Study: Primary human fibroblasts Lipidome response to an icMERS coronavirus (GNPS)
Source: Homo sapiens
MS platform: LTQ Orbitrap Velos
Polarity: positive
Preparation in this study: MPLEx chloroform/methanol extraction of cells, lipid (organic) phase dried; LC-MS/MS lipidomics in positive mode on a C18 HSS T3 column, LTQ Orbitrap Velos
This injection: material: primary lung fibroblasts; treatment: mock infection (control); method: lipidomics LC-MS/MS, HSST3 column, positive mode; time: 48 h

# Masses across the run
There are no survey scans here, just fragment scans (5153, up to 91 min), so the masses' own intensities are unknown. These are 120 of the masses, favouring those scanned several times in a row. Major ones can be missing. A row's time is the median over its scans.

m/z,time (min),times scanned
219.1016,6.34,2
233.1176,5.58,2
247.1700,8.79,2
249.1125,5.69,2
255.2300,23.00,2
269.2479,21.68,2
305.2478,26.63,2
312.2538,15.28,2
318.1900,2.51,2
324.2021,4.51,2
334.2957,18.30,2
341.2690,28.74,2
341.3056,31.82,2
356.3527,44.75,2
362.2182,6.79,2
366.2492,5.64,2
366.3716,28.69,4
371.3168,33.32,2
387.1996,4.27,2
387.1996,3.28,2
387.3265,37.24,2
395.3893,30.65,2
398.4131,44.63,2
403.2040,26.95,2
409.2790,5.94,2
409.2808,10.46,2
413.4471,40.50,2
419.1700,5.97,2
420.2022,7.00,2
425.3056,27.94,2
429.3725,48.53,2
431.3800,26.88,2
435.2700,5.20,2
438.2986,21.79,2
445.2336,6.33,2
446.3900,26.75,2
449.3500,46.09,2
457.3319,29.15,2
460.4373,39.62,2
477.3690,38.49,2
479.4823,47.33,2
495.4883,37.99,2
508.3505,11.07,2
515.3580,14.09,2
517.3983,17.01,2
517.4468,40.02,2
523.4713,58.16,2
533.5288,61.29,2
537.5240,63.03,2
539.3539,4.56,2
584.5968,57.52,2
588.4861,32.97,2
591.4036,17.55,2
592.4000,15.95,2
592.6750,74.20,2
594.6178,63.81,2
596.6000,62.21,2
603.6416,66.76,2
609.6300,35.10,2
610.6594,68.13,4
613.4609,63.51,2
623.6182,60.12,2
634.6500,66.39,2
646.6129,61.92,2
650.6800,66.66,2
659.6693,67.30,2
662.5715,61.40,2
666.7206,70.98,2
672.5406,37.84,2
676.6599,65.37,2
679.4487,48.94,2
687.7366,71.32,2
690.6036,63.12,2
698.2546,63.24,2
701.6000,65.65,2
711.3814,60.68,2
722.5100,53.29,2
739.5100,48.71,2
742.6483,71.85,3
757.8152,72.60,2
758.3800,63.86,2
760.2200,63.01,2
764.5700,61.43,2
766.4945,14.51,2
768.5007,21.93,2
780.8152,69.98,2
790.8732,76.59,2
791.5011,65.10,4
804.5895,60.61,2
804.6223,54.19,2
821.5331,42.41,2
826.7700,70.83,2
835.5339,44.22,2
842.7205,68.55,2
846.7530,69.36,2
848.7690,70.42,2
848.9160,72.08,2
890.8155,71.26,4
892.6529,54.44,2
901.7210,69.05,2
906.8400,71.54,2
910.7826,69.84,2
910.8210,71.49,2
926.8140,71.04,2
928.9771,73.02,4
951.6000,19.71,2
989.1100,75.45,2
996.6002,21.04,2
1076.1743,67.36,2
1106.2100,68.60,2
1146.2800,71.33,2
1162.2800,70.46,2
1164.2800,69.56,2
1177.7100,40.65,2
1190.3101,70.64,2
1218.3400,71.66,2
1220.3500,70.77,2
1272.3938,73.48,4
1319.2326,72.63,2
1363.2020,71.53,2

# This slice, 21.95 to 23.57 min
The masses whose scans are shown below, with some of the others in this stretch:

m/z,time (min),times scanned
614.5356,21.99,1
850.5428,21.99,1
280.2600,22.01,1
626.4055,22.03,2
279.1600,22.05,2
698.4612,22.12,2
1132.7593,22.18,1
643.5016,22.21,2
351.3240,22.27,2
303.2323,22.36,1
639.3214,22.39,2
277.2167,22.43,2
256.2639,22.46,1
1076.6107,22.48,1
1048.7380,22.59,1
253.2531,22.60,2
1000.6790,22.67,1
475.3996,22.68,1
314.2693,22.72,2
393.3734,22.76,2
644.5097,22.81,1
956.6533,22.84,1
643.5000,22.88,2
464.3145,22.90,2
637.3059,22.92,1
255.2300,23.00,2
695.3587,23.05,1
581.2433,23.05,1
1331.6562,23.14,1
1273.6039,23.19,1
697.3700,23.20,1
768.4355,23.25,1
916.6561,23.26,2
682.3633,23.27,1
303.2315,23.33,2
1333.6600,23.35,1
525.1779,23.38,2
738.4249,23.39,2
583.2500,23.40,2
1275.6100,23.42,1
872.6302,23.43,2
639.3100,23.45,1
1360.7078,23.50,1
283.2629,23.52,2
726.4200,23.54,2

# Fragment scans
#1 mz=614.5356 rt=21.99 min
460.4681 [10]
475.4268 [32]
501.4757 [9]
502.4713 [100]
Best ion formula, uncertain: C36H72NO6+. A better scan would help confirm this.
Annotated peaks:
- 502.4713: C34H62O2+•

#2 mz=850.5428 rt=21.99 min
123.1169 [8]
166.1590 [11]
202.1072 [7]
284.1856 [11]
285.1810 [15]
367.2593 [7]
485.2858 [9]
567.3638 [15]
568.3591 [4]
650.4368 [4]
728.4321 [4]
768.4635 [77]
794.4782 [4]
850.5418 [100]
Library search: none. No formula scored well. By mass alone: 166.1590 C11H20N+, 123.1169 C9H15+.

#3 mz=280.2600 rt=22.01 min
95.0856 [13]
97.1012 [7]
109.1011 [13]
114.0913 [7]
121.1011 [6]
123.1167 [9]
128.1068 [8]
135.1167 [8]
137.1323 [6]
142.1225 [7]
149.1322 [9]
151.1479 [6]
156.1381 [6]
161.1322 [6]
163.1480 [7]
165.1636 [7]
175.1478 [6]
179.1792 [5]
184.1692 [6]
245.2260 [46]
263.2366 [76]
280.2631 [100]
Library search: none. No formula scored well.

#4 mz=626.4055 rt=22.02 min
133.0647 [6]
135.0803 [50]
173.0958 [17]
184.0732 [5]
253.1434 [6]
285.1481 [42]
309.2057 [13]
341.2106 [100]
Ion C37H56NO7+, likely [M+NH4]+ of C37H52O7; structure open. Likely class: Benzene and substituted derivatives.
Annotated peaks:
- 341.2106: C22H29O3+
- 309.2057: C18H29O4+
- 285.1481: C18H21O3+
- 253.1434: C14H21O4+
- 173.0958: C12H13O+
- 135.0803: C9H11O+
- 133.0647: C9H9O+

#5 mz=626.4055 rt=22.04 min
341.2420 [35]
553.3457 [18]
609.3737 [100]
Ion C37H56NO7+, likely [M+NH4]+ of C37H52O7; structure open. Likely class: Benzene and substituted derivatives. A better scan would help confirm this.
Annotated peaks:
- 609.3737: C37H53O7+ (NH3 lost)

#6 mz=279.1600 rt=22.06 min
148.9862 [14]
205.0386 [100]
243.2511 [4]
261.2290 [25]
Best ion formula, uncertain: C16H23O4+. A better scan would help confirm this. Much of the strong signal is not assigned to this ion.

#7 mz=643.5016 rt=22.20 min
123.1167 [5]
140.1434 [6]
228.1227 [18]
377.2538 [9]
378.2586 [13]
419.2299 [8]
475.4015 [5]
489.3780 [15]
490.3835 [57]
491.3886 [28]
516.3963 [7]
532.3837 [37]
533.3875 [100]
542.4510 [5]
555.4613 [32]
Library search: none. No formula scored well. By mass alone: 140.1434 C9H18N+, 123.1167 C9H15+.

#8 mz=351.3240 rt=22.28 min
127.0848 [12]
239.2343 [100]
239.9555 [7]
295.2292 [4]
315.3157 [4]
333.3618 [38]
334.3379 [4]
Ion C19H39N6+, likely [M+H]+ of C19H38N6; structure open. A better scan would help confirm this.
Structure candidates for C19H38N6 [M+H]+, most likely first:
- CC(C)(C)CC(C)(C)Nc1nc(N)nc(NC(C)(C)CC(C)(C)C)n1 (in silico): 0.13
- something else: 0.87

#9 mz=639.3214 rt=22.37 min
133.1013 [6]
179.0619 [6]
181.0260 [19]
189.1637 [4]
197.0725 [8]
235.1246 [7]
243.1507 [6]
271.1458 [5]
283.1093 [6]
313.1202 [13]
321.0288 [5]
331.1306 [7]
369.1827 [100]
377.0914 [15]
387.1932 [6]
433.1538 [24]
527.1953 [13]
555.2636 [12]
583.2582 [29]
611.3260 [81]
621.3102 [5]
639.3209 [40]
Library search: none. No formula scored well. Neutral losses: CO to 611.3260, C4H8 to 583.2582. By mass alone: 133.1013 C10H13+.

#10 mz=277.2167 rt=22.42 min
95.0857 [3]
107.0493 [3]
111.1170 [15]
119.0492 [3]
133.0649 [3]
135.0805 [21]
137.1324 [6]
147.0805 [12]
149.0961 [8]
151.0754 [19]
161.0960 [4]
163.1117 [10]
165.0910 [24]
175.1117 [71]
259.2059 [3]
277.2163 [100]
The ion is C18H29O2+.
Annotated peaks:
- 277.2163: C18H29O2+ (precursor)
- 259.2059: C18H27O+ (H2O lost)
- 175.1117: C12H15O+
- 165.0910: C10H13O2+
- 163.1117: C11H15O+
- 161.0960: C11H13O+
- 151.0754: C9H11O2+
- 149.0961: C10H13O+
- 147.0805: C10H11O+
- 137.1324: C10H17+
- 135.0805: C9H11O+
- 133.0649: C9H9O+
- 119.0492: C8H7O+
- 111.1170: C8H15+
- 107.0493: C7H7O+
- 95.0857: C7H11+

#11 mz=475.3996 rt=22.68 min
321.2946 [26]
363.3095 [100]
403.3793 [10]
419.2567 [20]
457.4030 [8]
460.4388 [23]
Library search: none. Candidate ion formulas, none certain: C27H55O6+, score 0.21.

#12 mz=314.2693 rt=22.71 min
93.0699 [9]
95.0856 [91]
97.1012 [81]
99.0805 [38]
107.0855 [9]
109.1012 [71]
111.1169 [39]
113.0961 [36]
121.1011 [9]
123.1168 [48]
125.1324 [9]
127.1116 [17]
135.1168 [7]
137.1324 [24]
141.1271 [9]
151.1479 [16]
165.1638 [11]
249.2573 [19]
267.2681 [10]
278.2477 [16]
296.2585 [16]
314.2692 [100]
Ion C18H36NO3+, likely [M+H]+ of C18H35NO3; structure open.
Annotated peaks:
- 314.2692: C18H36NO3+ (precursor)
- 296.2585: C18H34NO2+ (H2O lost)
- 278.2477: C18H32NO+ (2 H2O lost)
- 165.1638: C12H21+
- 151.1479: C11H19+
- 141.1271: C9H17O+
- 137.1324: C10H17+
- 135.1168: C10H15+
- 127.1116: C8H15O+
- 125.1324: C9H17+
- 123.1168: C9H15+
- 121.1011: C9H13+
- 113.0961: C7H13O+
- 111.1169: C8H15+
- 109.1012: C8H13+
- 107.0855: C8H11+
- 99.0805: C6H11O+
- 97.1012: C7H13+
- 95.0856: C7H11+
- 93.0699: C7H9+

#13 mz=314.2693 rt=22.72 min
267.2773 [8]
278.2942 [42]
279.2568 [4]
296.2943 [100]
Best ion formula, uncertain: C18H36NO3+. Much of the strong signal is not assigned to this ion.

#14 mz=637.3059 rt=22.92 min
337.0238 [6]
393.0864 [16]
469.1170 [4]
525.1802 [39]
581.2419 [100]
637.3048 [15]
Best ion formula, uncertain: C33H51O8P2+. This ion alone may not settle the call.
Annotated peaks:
- 637.3048: C33H51O8P2+ (precursor)
- 581.2419: C29H43O8P2+ (C4H8 lost)
- 525.1802: C25H35O8P2+
- 469.1170: C21H27O8P2+
- 393.0864: C15H23O8P2+

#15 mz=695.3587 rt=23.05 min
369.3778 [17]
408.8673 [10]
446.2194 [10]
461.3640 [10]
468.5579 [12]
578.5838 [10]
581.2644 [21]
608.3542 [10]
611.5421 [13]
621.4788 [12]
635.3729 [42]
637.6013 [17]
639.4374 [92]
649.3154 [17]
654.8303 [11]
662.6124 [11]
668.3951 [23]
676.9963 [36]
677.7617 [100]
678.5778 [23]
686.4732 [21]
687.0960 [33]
Best ion formula, uncertain: C35H57N2O8P2+. This ion alone may not settle the call. Much of the strong signal is not assigned to this ion.

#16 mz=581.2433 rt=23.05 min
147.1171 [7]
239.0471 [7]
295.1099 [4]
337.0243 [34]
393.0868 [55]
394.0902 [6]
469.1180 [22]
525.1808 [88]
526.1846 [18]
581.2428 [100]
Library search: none. No formula scored well. Neutral losses: C4H8 to 525.1808. By mass alone: 147.1171 C11H15+.

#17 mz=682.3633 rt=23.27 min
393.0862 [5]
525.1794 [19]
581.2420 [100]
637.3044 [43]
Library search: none. Candidate ion formulas, none certain: C31H56NO15+, score 0.28. Neutral losses: C2H7N to 637.3044.

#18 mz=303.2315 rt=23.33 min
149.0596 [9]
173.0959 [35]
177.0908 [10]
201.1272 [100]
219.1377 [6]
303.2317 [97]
The ion is C20H31O2+.
Annotated peaks:
- 303.2317: C20H31O2+ (precursor)
- 219.1377: C14H19O2+ (C6H12 lost)
- 201.1272: C14H17O+
- 177.0908: C11H13O2+
- 173.0959: C12H13O+
- 149.0596: C9H9O2+

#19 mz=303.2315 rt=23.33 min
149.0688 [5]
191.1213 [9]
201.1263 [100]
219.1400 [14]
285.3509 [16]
Best ion formula, uncertain: C20H31O2+.
Annotated peaks:
- 201.1263: C14H17O+

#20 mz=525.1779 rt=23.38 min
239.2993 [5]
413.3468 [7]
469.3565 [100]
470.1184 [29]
Best ion formula, uncertain: C25H35O8P2+. A better scan would help confirm this. Much of the strong signal is not assigned to this ion.

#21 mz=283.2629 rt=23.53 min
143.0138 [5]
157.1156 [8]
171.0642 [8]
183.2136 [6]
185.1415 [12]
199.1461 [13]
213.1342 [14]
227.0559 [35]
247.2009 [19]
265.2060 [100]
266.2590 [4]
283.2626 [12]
Best ion formula, uncertain: C18H35O2+. Much of the strong signal is not assigned to this ion.

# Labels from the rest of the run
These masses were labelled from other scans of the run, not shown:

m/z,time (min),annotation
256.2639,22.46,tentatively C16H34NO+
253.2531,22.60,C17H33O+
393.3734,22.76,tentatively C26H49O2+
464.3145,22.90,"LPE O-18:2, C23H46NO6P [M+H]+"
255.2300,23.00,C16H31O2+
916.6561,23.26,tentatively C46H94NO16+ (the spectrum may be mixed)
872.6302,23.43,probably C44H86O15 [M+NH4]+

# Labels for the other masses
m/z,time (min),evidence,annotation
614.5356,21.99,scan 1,tentatively C36H72NO6+
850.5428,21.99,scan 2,no label
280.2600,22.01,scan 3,no label
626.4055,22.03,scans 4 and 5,probably C37H52O7 [M+NH4]+
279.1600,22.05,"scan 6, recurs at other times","tentatively C16H23O4+ (the spectrum may be mixed) (perhaps background, or a peak's tail)"
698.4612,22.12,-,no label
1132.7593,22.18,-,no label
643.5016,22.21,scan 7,no label
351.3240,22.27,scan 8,probably C19H38N6 [M+H]+
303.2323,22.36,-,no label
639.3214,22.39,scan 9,no label
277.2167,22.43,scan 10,C18H29O2+
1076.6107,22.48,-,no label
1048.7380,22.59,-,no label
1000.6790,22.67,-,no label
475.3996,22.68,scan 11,no label
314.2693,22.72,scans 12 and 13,probably C18H35NO3 [M+H]+
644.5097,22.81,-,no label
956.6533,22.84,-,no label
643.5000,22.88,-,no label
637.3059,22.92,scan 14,tentatively C33H51O8P2+
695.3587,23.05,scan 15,tentatively C35H57N2O8P2+ (the spectrum may be mixed)
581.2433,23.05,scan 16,no label
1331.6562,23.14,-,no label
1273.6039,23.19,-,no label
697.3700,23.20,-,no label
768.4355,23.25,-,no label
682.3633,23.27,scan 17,no label
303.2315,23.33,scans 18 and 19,C20H31O2+
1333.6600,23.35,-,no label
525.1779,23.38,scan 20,tentatively C25H35O8P2+ (the spectrum may be mixed)
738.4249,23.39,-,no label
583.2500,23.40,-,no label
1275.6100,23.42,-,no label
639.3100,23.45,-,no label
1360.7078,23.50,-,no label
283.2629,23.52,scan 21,tentatively C18H35O2+ (the spectrum may be mixed)
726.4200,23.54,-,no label